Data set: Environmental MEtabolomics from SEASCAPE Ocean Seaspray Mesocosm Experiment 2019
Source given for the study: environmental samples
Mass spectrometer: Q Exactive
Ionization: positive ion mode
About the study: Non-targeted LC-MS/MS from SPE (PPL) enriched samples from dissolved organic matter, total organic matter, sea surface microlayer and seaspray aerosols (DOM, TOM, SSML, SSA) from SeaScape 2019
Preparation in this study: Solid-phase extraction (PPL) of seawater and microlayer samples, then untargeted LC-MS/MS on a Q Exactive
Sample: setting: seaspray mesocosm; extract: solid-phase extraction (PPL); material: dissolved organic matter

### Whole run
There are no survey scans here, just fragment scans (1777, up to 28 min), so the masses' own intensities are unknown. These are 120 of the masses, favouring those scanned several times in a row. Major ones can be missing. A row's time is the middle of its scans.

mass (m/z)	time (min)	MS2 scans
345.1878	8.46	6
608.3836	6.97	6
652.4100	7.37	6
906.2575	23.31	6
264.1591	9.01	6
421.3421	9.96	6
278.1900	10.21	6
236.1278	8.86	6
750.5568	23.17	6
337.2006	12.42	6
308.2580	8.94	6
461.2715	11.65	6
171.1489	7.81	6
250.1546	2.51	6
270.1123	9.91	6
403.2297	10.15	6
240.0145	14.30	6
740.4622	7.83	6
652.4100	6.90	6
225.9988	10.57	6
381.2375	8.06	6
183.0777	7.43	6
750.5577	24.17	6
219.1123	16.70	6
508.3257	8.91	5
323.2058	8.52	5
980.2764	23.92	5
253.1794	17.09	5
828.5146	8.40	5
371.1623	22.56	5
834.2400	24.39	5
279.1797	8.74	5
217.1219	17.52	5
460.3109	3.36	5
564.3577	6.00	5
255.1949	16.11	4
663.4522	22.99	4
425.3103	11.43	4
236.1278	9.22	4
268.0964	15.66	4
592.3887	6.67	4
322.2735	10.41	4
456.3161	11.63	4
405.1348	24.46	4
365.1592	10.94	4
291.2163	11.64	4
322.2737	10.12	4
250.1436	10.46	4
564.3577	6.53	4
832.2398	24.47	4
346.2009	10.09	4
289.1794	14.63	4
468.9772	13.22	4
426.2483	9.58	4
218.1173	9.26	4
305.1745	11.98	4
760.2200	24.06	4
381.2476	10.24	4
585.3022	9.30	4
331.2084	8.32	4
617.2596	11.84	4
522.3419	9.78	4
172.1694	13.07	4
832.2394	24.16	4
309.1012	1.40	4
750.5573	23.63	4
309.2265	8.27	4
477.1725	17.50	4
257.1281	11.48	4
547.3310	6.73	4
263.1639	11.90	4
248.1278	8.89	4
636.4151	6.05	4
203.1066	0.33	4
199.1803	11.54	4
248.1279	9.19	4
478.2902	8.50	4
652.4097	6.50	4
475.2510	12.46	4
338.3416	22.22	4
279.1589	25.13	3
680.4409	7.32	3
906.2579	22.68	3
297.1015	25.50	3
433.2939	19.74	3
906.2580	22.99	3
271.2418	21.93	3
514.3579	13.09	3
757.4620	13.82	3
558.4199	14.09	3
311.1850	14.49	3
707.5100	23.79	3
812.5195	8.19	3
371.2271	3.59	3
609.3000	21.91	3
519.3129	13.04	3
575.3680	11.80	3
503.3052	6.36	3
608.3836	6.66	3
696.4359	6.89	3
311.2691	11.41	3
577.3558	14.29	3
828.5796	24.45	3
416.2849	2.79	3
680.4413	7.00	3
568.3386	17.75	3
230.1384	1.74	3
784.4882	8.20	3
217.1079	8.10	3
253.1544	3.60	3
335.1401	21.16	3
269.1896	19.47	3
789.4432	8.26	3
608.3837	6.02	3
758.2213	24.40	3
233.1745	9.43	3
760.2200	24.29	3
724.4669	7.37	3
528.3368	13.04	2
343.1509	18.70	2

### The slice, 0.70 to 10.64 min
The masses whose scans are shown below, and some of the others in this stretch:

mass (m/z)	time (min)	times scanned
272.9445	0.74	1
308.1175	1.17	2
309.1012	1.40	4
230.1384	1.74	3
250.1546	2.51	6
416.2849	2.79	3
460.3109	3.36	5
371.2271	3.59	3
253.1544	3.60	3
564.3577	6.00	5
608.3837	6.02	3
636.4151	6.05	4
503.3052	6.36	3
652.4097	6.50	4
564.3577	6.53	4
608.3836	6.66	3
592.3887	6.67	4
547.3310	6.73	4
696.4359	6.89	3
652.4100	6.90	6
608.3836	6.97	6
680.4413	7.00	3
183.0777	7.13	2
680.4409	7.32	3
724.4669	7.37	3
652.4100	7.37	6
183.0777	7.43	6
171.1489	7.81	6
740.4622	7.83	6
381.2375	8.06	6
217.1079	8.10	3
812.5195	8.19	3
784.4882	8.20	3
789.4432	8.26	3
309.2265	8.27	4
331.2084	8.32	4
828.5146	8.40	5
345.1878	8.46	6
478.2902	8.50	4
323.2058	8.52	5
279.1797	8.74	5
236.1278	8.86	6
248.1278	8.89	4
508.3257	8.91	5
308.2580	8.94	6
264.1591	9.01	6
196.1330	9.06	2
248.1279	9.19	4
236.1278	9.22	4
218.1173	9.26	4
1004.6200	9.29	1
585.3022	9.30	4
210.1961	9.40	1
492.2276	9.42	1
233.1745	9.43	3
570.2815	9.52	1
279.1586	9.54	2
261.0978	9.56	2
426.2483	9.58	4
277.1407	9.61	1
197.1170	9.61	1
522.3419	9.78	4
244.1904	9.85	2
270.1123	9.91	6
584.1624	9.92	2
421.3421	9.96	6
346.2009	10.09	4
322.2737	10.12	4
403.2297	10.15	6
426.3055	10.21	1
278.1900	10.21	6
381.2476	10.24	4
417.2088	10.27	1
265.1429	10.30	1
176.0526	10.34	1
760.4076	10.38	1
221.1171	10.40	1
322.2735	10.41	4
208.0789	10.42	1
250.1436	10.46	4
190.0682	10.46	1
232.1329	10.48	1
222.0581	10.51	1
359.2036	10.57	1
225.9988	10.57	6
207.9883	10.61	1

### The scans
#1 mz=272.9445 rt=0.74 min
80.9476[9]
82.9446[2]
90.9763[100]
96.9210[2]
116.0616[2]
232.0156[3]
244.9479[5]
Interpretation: Reads as inorganic or metal-containing ion.

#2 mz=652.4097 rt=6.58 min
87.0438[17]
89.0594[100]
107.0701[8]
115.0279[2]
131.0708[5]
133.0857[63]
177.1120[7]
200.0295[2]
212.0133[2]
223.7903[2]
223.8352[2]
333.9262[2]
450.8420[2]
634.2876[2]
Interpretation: Likely HO-PEG14-OH, OCCOCCOCCOCCOCCOCCOCCOCCOCCOCCOCCOCCOCCOCCO (C28H58O15, [M+NH4]+). Likely class: Organooxygen compounds.
Ranked candidates for C28H58O15 [M+NH4]+: HO-PEG14-OH, OCCOCCOCCOCCOCCOCCOCCOCCOCCOCCOCCOCCOCCOCCO, p=86%; not listed, p=14%
Annotated peaks: 177.1120: C8H17O4+ from *CCOCCOCCOCCO; 133.0857: C6H13O3+ from *CCOCCOCCO; 131.0708: C6H11O3+; 107.0701: C4H11O3+ from *OCCOCCO; 89.0594: C4H9O2+ from *CCOCCO; 87.0438: C4H7O2+

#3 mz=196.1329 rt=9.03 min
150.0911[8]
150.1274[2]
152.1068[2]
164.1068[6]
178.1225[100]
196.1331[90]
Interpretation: Ion formula C11H18NO2+; adduct and structure open.
Annotated peaks: 196.1331: C11H18NO2+ precursor; 178.1225: C11H16NO+ loss of H2O; 164.1068: C10H14NO+ loss of CH4O; 150.0911: C9H12NO+ loss of C2H6O

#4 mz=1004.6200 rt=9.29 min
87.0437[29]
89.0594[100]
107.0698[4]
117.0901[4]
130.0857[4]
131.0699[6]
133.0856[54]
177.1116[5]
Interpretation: Likely OCCOCCOCCOCCOCCOCCOCCOCCOCCOCCOCCOCCOCCOCCOCCOCCOCCOCCOCCOCCOCCOCCO (C44H90O23, [M+NH4]+). Likely class: Organooxygen compounds.
Ranked candidates for C44H90O23 [M+NH4]+: OCCOCCOCCOCCOCCOCCOCCOCCOCCOCCOCCOCCOCCOCCOCCOCCOCCOCCOCCOCCOCCOCCO, p=75%; not listed, p=25%
Annotated peaks: 177.1116: C8H17O4+ from *CCOCCOCCOCCO; 133.0856: C6H13O3+ from *CCOCCOCCO; 131.0699: C6H11O3+; 117.0901: C6H13O2+; 107.0698: C4H11O3+ from *OCCOCCO; 89.0594: C4H9O2+ from *CCOCCO; 87.0437: C4H7O2+

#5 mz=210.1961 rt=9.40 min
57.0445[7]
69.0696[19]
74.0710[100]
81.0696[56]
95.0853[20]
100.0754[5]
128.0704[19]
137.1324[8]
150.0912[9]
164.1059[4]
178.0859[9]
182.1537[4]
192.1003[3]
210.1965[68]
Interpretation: Likely formula C12H23N3 ([M+H]+, ion C12H24N3+).
Ranked candidates for C12H23N3 [M+H]+: CC(C)=CCCC(C)=CCN(C)C(=N)N (in silico), p=21%; not listed, p=79%
Annotated peaks: 210.1965: C12H24N3+ precursor; 137.1324: C10H17+ loss of C2H7N3; 95.0853: C7H11+ loss of C5H13N3; 81.0696: C6H9+ loss of C6H15N3; 69.0696: C5H9+ loss of C7H15N3; 57.0445: C2H5N2+ loss of C10H19N

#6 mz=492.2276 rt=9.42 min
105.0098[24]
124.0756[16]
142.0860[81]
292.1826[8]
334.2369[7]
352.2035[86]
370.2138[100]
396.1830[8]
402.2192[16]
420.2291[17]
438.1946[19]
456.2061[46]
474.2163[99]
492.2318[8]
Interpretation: Mass differences fit H2O to 474.2163, 2 H2O to 456.2061, 3 H2O to 438.1946. Fragments with one fitting formula: 142.0860 C7H12NO2+, 124.0756 C7H10NO+.

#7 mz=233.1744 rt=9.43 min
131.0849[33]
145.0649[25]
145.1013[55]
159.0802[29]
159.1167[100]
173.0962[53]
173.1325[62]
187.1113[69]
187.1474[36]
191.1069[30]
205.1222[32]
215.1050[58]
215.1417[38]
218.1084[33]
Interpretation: Unknown.

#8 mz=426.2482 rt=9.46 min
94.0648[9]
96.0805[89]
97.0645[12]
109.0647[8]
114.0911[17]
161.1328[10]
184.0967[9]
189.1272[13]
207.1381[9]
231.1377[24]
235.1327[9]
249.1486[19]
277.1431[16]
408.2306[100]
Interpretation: Likely formula C22H35NO7 ([M+H]+, ion C22H36NO7+).
Annotated peaks: 277.1431: C16H21O4+ loss of C6H15NO3; 249.1486: C15H21O3+ loss of C7H15NO4; 235.1327: C14H19O3+ loss of C8H17NO4; 231.1377: C15H19O2+ loss of C7H17NO5; 207.1381: C13H19O2+; 189.1272: C13H17O+; 184.0967: C9H14NO3+; 161.1328: C12H17+; 114.0911: C6H12NO+; 109.0647: C7H9O+; 97.0645: C6H9O+; 96.0805: C6H10N+; 94.0648: C6H8N+

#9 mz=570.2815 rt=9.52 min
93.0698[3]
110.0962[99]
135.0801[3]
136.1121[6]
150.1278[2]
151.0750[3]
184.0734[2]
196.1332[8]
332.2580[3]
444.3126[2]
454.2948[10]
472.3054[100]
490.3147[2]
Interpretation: Mass differences fit H3PO4 to 472.3054. Formula candidates: C28H45NO9P+, score 0.75. The first would be C28H44NO9P as [M+H]+. Under C28H45NO9P+: fragment formulas: 472.3054 C28H42NO5+, 196.1332 C11H18NO2+, 136.1121 C9H14N+, 110.0962 C7H12N+.

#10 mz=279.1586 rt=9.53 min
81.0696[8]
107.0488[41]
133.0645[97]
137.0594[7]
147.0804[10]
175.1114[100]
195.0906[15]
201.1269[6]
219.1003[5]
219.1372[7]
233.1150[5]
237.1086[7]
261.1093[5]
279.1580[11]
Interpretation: Likely formula C16H22O4 ([M+H]+, ion C16H23O4+).
Annotated peaks: 279.1580: C16H23O4+ precursor; 219.1372: C14H19O2+ loss of C2H4O2; 219.1003: C13H15O3+ loss of C3H8O; 201.1269: C14H17O+ loss of C2H6O3; 175.1114: C12H15O+ loss of C4H8O3; 147.0804: C10H11O+ loss of C6H12O3; 137.0594: C8H9O2+ loss of C8H14O2; 133.0645: C9H9O+ loss of C7H14O3; 107.0488: C7H7O+ loss of C9H16O3; 81.0696: C6H9+ loss of C10H14O4

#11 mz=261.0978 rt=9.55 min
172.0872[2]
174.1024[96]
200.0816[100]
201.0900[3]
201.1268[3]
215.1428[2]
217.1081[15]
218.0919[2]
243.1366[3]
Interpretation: Likely formula C12H12N4O3 ([M+H]+, ion C12H13N4O3+).
Annotated peaks: 217.1081: C11H13N4O+ loss of CO2; 200.0816: C11H10N3O+ loss of CH3NO2; 174.1024: C10H12N3+ loss of C2HNO3

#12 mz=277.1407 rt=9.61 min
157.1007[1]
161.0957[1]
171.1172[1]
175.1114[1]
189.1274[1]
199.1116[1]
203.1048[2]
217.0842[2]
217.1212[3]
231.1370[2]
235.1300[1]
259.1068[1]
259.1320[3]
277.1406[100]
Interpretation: Ion formula probably C14H22NaO4+. A better scan would help confirm this.
Annotated peaks: 277.1406: C14H22NaO4+ precursor; 235.1300: C12H20NaO3+ loss of C2H2O; 217.1212: C14H17O2+; 199.1116: C14H15O+; 189.1274: C13H17O+; 175.1114: C12H15O+; 171.1172: C13H15+; 161.0957: C11H13O+; 157.1007: C12H13+

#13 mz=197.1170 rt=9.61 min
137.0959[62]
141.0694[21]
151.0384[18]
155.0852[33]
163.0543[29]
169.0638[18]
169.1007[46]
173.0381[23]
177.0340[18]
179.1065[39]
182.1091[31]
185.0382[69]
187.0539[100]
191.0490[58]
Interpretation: Ion formula C11H17O3+; adduct and structure open. A better scan would help confirm this.

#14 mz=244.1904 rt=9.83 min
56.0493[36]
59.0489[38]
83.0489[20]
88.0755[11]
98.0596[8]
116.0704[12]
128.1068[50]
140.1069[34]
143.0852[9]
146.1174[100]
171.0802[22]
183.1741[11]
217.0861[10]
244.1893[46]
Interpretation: [M+H]+ of C13H25NO3; best candidate, uncertain: CC(C)(O)CON1C(C)(C)CC(=O)CC1(C)C.
Ranked candidates for C13H25NO3 [M+H]+: CC(C)(O)CON1C(C)(C)CC(=O)CC1(C)C, p=62%; CC(C)(O)CON1CCC(=O)C(C)(C)C1(C)C, p=7%; not listed, p=31%
Annotated peaks: 244.1893: C13H26NO3+ precursor; 183.1741: C12H23O+ loss of CH3NO2; 146.1174: C7H16NO2+ loss of C6H10O; 140.1069: C8H14NO+ loss of C5H12O2; 128.1068: C7H14NO+ loss of C6H12O2; 116.0704: C5H10NO2+ loss of C8H16O; 98.0596: C5H8NO+ loss of C8H18O2; 88.0755: C4H10NO+ loss of C9H16O2; 83.0489: C5H7O+ loss of C8H19NO2; 59.0489: C3H7O+ loss of C10H19NO2; 56.0493: C3H6N+ loss of C10H20O3

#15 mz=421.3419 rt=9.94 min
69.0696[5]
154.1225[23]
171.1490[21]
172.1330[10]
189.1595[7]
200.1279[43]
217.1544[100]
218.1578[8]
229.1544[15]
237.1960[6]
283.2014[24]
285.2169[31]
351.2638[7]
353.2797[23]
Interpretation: Ion formula probably C25H45N2O3+.
Annotated peaks: 353.2797: C20H37N2O3+ loss of C5H8; 351.2638: C20H35N2O3+ loss of C5H10; 285.2169: C15H29N2O3+ loss of C10H16; 283.2014: C15H27N2O3+ loss of C10H18; 237.1960: C14H25N2O+ loss of C11H20O2; 229.1544: C11H21N2O3+ loss of C14H24; 217.1544: C10H21N2O3+; 200.1279: C10H18NO3+; 189.1595: C9H21N2O2+; 172.1330: C9H18NO2+; 171.1490: C9H19N2O+; 154.1225: C9H16NO+; 69.0696: C5H9+

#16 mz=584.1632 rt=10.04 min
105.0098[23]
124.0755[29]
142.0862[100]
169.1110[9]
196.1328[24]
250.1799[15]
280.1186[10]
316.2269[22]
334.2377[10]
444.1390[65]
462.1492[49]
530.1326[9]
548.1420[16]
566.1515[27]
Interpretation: Mass differences fit H2O to 566.1515, 2 H2O to 548.1420. Fragments with one fitting formula: 142.0862 C7H12NO2+, 124.0755 C7H10NO+.

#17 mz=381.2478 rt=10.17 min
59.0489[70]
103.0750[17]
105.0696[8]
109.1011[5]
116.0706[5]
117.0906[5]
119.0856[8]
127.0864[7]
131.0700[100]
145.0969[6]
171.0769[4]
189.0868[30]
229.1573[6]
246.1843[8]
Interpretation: Ion formula probably C18H37O8+.
Ranked candidates for C18H36O8 [M+H]+: CC(O)COC(C)COC(C)COC(C)COC(C)COC(C)C(=O)O (in silico), p=15%; CC(O)COC(C)COC(C)COC(C)C(=O)OC(C)COC(C)CO, p=5%; not listed, p=80%
Annotated peaks: 131.0700: C6H11O3+; 119.0856: C9H11+; 117.0906: C6H13O2+; 109.1011: C8H13+; 105.0696: C8H9+; 103.0750: C5H11O2+; 59.0489: C3H7O+

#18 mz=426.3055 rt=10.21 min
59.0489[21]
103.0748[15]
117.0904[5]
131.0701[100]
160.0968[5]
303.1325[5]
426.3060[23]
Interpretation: Ion formula probably C20H44NO8+.
Annotated peaks: 426.3060: C20H44NO8+ precursor; 160.0968: C7H14NO3+; 131.0701: C6H11O3+; 117.0904: C6H13O2+; 103.0748: C5H11O2+; 59.0489: C3H7O+

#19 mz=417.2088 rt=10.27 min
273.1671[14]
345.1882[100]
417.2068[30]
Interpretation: Likely formula C18H34O9 ([M+Na]+, ion C18H34NaO9+). Likely class: Carboxylic acids and derivatives.
Ranked candidates for C18H34O9 [M+Na]+: O=C(O)CCOCCCOCCCOCCCOCCCOCCC(=O)O (in silico), p=15%; C=CCOCCOCCOCCOCCOCCOCCOCCC(=O)O, p=8%; not listed, p=77%
Annotated peaks: 417.2068: C18H34NaO9+ precursor; 345.1882: C15H30NaO7+ loss of C3H4O2; 273.1671: C12H26NaO5+ loss of C6H8O4

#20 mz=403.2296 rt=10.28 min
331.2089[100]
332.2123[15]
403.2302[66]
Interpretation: Likely formula C18H36O8 ([M+Na]+, ion C18H36NaO8+).
Annotated peaks: 403.2302: C18H36NaO8+ precursor; 331.2089: C15H32NaO6+ loss of C3H4O2

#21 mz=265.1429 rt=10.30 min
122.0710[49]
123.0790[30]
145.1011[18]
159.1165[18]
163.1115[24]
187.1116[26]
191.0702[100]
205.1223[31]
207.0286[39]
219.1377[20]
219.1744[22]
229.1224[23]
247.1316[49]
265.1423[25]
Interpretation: Likely formula C15H20O4 ([M+H]+, ion C15H21O4+).
Annotated peaks: 265.1423: C15H21O4+ precursor; 247.1316: C15H19O3+ loss of H2O; 229.1224: C15H17O2+ loss of 2 H2O; 219.1377: C14H19O2+ loss of CH2O2; 205.1223: C13H17O2+ loss of C2H4O2; 191.0702: C11H11O3+ loss of C4H10O; 187.1116: C13H15O+ loss of C2H6O3; 163.1115: C11H15O+ loss of C4H6O3; 159.1165: C12H15+ loss of C3H6O4; 145.1011: C11H13+ loss of C4H8O4

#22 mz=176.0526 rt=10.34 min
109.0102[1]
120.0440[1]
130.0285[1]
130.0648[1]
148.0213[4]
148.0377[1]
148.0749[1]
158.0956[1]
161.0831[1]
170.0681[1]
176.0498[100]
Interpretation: Mass differences fit C2H4 to 148.0213. Formula candidates: C10H10NS+, score 0.68. The first would be C10H9NS as [M+H]+. Under C10H10NS+: assigned ions: 148.0213 C8H6NS+, 130.0648 C9H8N+, 109.0102 C6H5S+.

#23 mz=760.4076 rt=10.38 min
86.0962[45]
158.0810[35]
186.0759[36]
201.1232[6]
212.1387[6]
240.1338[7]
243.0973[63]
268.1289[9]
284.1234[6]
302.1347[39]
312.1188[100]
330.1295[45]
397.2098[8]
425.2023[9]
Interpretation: Ion formula probably C33H58N7O13+.
Annotated peaks: 425.2023: C19H29N4O7+; 284.1234: C12H18N3O5+; 240.1338: C11H18N3O3+; 212.1387: C10H18N3O2+; 201.1232: C9H17N2O3+; 186.0759: C8H12NO4+; 158.0810: C7H12NO3+; 86.0962: C5H12N+

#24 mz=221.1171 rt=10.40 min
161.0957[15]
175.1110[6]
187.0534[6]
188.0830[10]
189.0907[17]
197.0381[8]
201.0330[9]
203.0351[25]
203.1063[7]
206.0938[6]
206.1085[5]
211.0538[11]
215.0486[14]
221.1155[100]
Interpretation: Ion formula probably C13H17O3+.

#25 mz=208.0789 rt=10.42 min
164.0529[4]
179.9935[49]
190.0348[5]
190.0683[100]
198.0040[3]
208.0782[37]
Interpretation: Likely formula C11H13NOS ([M+H]+, ion C11H14NOS+). Likely class: Benzothiazoles.
Annotated peaks: 208.0782: C11H14NOS+ precursor; 190.0683: C11H12NS+ loss of H2O

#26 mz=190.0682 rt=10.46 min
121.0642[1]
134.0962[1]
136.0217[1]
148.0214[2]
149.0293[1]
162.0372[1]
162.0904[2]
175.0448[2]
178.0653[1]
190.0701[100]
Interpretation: Mass differences fit C2H4 to 162.0372, C3H6 to 148.0214.

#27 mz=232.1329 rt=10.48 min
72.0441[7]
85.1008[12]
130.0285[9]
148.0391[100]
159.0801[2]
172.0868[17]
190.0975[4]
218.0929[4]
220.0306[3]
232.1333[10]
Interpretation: Likely formula C14H17NO2 ([M+H]+, ion C14H18NO2+).
Annotated peaks: 232.1333: C14H18NO2+ precursor; 148.0391: C8H6NO2+ loss of C6H12; 85.1008: C6H13+ loss of C8H5NO2; 72.0441: C3H6NO+ loss of C11H12O

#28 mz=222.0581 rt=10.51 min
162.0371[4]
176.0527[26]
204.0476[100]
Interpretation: Likely formula C11H11NO2S ([M+H]+, ion C11H12NO2S+).
Ranked candidates for C11H11NO2S [M+H]+: 4-(1,3-benzothiazol-2-yl)butanoic acid, O=C(O)CCCc1nc2ccccc2s1, p=25%; not listed, p=75%
Annotated peaks: 204.0476: C11H10NOS+ loss of H2O; 176.0527: C10H10NS+ loss of CH2O2; 162.0371: C9H8NS+ loss of C2H4O2

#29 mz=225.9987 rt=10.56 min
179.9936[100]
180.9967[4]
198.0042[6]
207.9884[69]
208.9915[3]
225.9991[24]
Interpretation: Likely 2-(1,3-benzothiazol-2-ylsulfanyl)acetic acid, O=C(O)CSc1nc2ccccc2s1 (C9H7NO2S2, [M+H]+). Likely class: Benzothiazoles.
Ranked candidates for C9H7NO2S2 [M+H]+: 2-(1,3-benzothiazol-2-ylsulfanyl)acetic acid, O=C(O)CSc1nc2ccccc2s1, p=79%; not listed, p=21%
Annotated peaks: 225.9991: C9H8NO2S2+ precursor; 207.9884: C9H6NOS2+ loss of H2O; 198.0042: C8H8NOS2+ loss of CO; 179.9936: C8H6NS2+ loss of CH2O2

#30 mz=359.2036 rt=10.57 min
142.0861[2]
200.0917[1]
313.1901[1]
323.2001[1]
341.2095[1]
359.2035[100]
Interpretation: Ion formula C16H32NaO7+; adduct and structure open. This ion alone may not settle the call.

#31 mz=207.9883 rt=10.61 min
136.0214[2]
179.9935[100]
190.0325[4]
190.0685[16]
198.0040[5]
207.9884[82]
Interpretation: Elutes with scan 29, and the two masses fit one molecule, C9H7NO2S2, as [M+H]+ there and [M+H-H2O]+ here. Likely 2-(1,3-benzothiazol-2-ylsulfanyl)acetic acid, O=C(O)CSc1nc2ccccc2s1 (C9H7NO2S2, [M+H-H2O]+). Likely class: Benzothiazoles.
Ranked candidates for C9H7NO2S2 [M+H-H2O]+: 2-(1,3-benzothiazol-2-ylsulfanyl)acetic acid, O=C(O)CSc1nc2ccccc2s1, p=79%; not listed, p=21%
Annotated peaks: 207.9884: C9H6NOS2+ precursor; 179.9935: C8H6NS2+ loss of CO

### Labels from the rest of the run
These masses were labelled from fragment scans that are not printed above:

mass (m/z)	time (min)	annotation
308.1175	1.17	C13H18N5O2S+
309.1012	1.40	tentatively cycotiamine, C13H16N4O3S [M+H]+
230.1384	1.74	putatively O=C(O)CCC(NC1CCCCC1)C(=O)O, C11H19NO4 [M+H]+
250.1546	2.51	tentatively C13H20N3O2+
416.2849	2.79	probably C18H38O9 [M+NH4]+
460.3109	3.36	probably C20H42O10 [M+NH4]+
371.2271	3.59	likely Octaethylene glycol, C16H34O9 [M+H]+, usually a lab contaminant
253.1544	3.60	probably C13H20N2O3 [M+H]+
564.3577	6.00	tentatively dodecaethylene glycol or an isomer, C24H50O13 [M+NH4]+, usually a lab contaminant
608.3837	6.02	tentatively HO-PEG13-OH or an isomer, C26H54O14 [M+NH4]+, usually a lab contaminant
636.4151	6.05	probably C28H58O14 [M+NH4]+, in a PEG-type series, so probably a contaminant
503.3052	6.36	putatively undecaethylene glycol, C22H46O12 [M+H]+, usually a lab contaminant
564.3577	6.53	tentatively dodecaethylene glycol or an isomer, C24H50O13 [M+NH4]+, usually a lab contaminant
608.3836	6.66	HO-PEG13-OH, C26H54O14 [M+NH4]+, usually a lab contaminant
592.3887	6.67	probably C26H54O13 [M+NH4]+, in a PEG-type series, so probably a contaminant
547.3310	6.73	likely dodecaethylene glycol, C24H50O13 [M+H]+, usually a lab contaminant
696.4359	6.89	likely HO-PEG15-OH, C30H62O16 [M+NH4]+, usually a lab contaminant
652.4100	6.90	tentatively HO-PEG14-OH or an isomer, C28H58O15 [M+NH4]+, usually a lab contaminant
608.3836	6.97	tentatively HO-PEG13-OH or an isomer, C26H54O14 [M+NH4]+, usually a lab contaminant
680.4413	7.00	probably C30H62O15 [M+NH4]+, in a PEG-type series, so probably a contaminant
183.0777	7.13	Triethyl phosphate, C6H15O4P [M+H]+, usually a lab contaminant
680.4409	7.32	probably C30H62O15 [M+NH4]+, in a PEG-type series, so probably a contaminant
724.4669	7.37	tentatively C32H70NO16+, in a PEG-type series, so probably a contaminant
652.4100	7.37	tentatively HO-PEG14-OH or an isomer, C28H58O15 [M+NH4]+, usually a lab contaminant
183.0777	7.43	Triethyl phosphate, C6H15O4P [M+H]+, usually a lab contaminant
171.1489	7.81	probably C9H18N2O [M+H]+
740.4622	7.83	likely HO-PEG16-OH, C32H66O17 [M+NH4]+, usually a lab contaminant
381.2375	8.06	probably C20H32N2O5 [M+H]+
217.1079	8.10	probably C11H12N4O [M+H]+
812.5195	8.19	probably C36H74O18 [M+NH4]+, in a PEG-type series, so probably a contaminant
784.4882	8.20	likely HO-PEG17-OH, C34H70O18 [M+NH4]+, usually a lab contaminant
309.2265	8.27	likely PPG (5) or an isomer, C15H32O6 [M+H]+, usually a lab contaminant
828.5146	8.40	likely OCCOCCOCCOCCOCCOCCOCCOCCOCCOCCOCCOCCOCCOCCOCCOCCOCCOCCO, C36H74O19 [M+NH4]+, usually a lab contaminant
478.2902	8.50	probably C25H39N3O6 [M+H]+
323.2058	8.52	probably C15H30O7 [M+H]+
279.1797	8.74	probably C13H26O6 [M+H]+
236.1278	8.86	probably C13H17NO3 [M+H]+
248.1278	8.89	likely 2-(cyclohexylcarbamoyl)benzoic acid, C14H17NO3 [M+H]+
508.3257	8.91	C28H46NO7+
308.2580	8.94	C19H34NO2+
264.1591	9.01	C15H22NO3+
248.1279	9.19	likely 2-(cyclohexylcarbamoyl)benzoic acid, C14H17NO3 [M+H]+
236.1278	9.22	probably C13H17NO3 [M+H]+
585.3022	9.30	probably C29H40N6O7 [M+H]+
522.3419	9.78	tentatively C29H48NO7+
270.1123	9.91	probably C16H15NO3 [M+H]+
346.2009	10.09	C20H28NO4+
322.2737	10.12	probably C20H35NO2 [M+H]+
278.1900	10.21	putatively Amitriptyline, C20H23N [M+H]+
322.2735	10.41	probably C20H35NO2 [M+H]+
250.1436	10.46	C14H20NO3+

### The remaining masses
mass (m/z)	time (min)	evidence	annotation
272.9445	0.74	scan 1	probably an inorganic or metal-containing ion
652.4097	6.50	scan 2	likely HO-PEG14-OH, C28H58O15 [M+NH4]+, usually a lab contaminant
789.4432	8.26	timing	probably [M+Na]+ of the molecule that gives 784.4882 (likely HO-PEG17-OH), usually a lab contaminant
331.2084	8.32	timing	probably [M+Na]+ of the molecule that gives 309.2265 (likely PPG (5) or an isomer), usually a lab contaminant
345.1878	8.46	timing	probably [M+Na]+ of the molecule that gives 323.2058 (C15H30O7)
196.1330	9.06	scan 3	C11H18NO2+
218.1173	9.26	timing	probably [M+H-H2O]+ of the molecule that gives 236.1278 (C13H17NO3)
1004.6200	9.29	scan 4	likely OCCOCCOCCOCCOCCOCCOCCOCCOCCOCCOCCOCCOCCOCCOCCOCCOCCOCCOCCOCCOCCOCCO, C44H90O23 [M+NH4]+, usually a lab contaminant
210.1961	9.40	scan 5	probably C12H23N3 [M+H]+
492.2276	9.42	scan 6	unknown
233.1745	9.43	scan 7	unknown
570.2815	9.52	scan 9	unknown
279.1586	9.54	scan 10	probably C16H22O4 [M+H]+
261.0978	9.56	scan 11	probably C12H12N4O3 [M+H]+
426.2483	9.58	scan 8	probably C22H35NO7 [M+H]+
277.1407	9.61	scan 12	tentatively C14H22NaO4+
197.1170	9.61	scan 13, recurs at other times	probably C11H17O3+ (perhaps background, or a peak's tail)
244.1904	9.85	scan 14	tentatively CC(C)(O)CON1C(C)(C)CC(=O)CC1(C)C, C13H25NO3 [M+H]+, usually a lab contaminant
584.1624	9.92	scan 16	unknown
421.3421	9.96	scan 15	tentatively C25H45N2O3+
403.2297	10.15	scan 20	probably C18H36O8 [M+Na]+
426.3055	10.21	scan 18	tentatively C20H44NO8+
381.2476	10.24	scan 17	tentatively C18H37O8+
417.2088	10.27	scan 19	probably C18H34O9 [M+Na]+
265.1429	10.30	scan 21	probably C15H20O4 [M+H]+
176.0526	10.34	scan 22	unknown
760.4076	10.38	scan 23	tentatively C33H58N7O13+
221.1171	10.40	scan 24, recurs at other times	tentatively C13H17O3+ (perhaps background, or a peak's tail)
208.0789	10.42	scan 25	probably C11H13NOS [M+H]+
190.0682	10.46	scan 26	unknown
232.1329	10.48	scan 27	probably C14H17NO2 [M+H]+
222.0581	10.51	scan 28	probably C11H11NO2S [M+H]+
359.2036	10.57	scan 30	probably C16H32NaO7+
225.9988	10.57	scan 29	likely 2-(1,3-benzothiazol-2-ylsulfanyl)acetic acid, C9H7NO2S2 [M+H]+, usually a lab contaminant
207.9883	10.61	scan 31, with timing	probably [M+H-H2O]+ of the molecule that gives 225.9988 (likely 2-(1,3-benzothiazol-2-ylsulfanyl)acetic acid), usually a lab contaminant

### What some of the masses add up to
- At 8.20 min, 2 masses probably come from one molecule, likely HO-PEG17-OH (C34H70O18), usually a lab contaminant: 784.4882 [M+NH4]+ and 789.4432 [M+Na]+.
- At 8.27 min, 2 masses probably come from one molecule, likely PPG (5) or an isomer (C15H32O6), usually a lab contaminant: 309.2265 [M+H]+ and 331.2084 [M+Na]+.
- At 8.52 min, 2 masses probably come from one molecule, C15H30O7: 323.2058 [M+H]+ and 345.1878 [M+Na]+.
- At 9.22 min, 2 masses probably come from one molecule, C13H17NO3: 236.1278 [M+H]+ and 218.1173 [M+H-H2O]+.
- At 10.57 min, 2 masses probably come from one molecule, likely 2-(1,3-benzothiazol-2-ylsulfanyl)acetic acid (C9H7NO2S2), usually a lab contaminant: 225.9988 [M+H]+ and 207.9883 [M+H-H2O]+.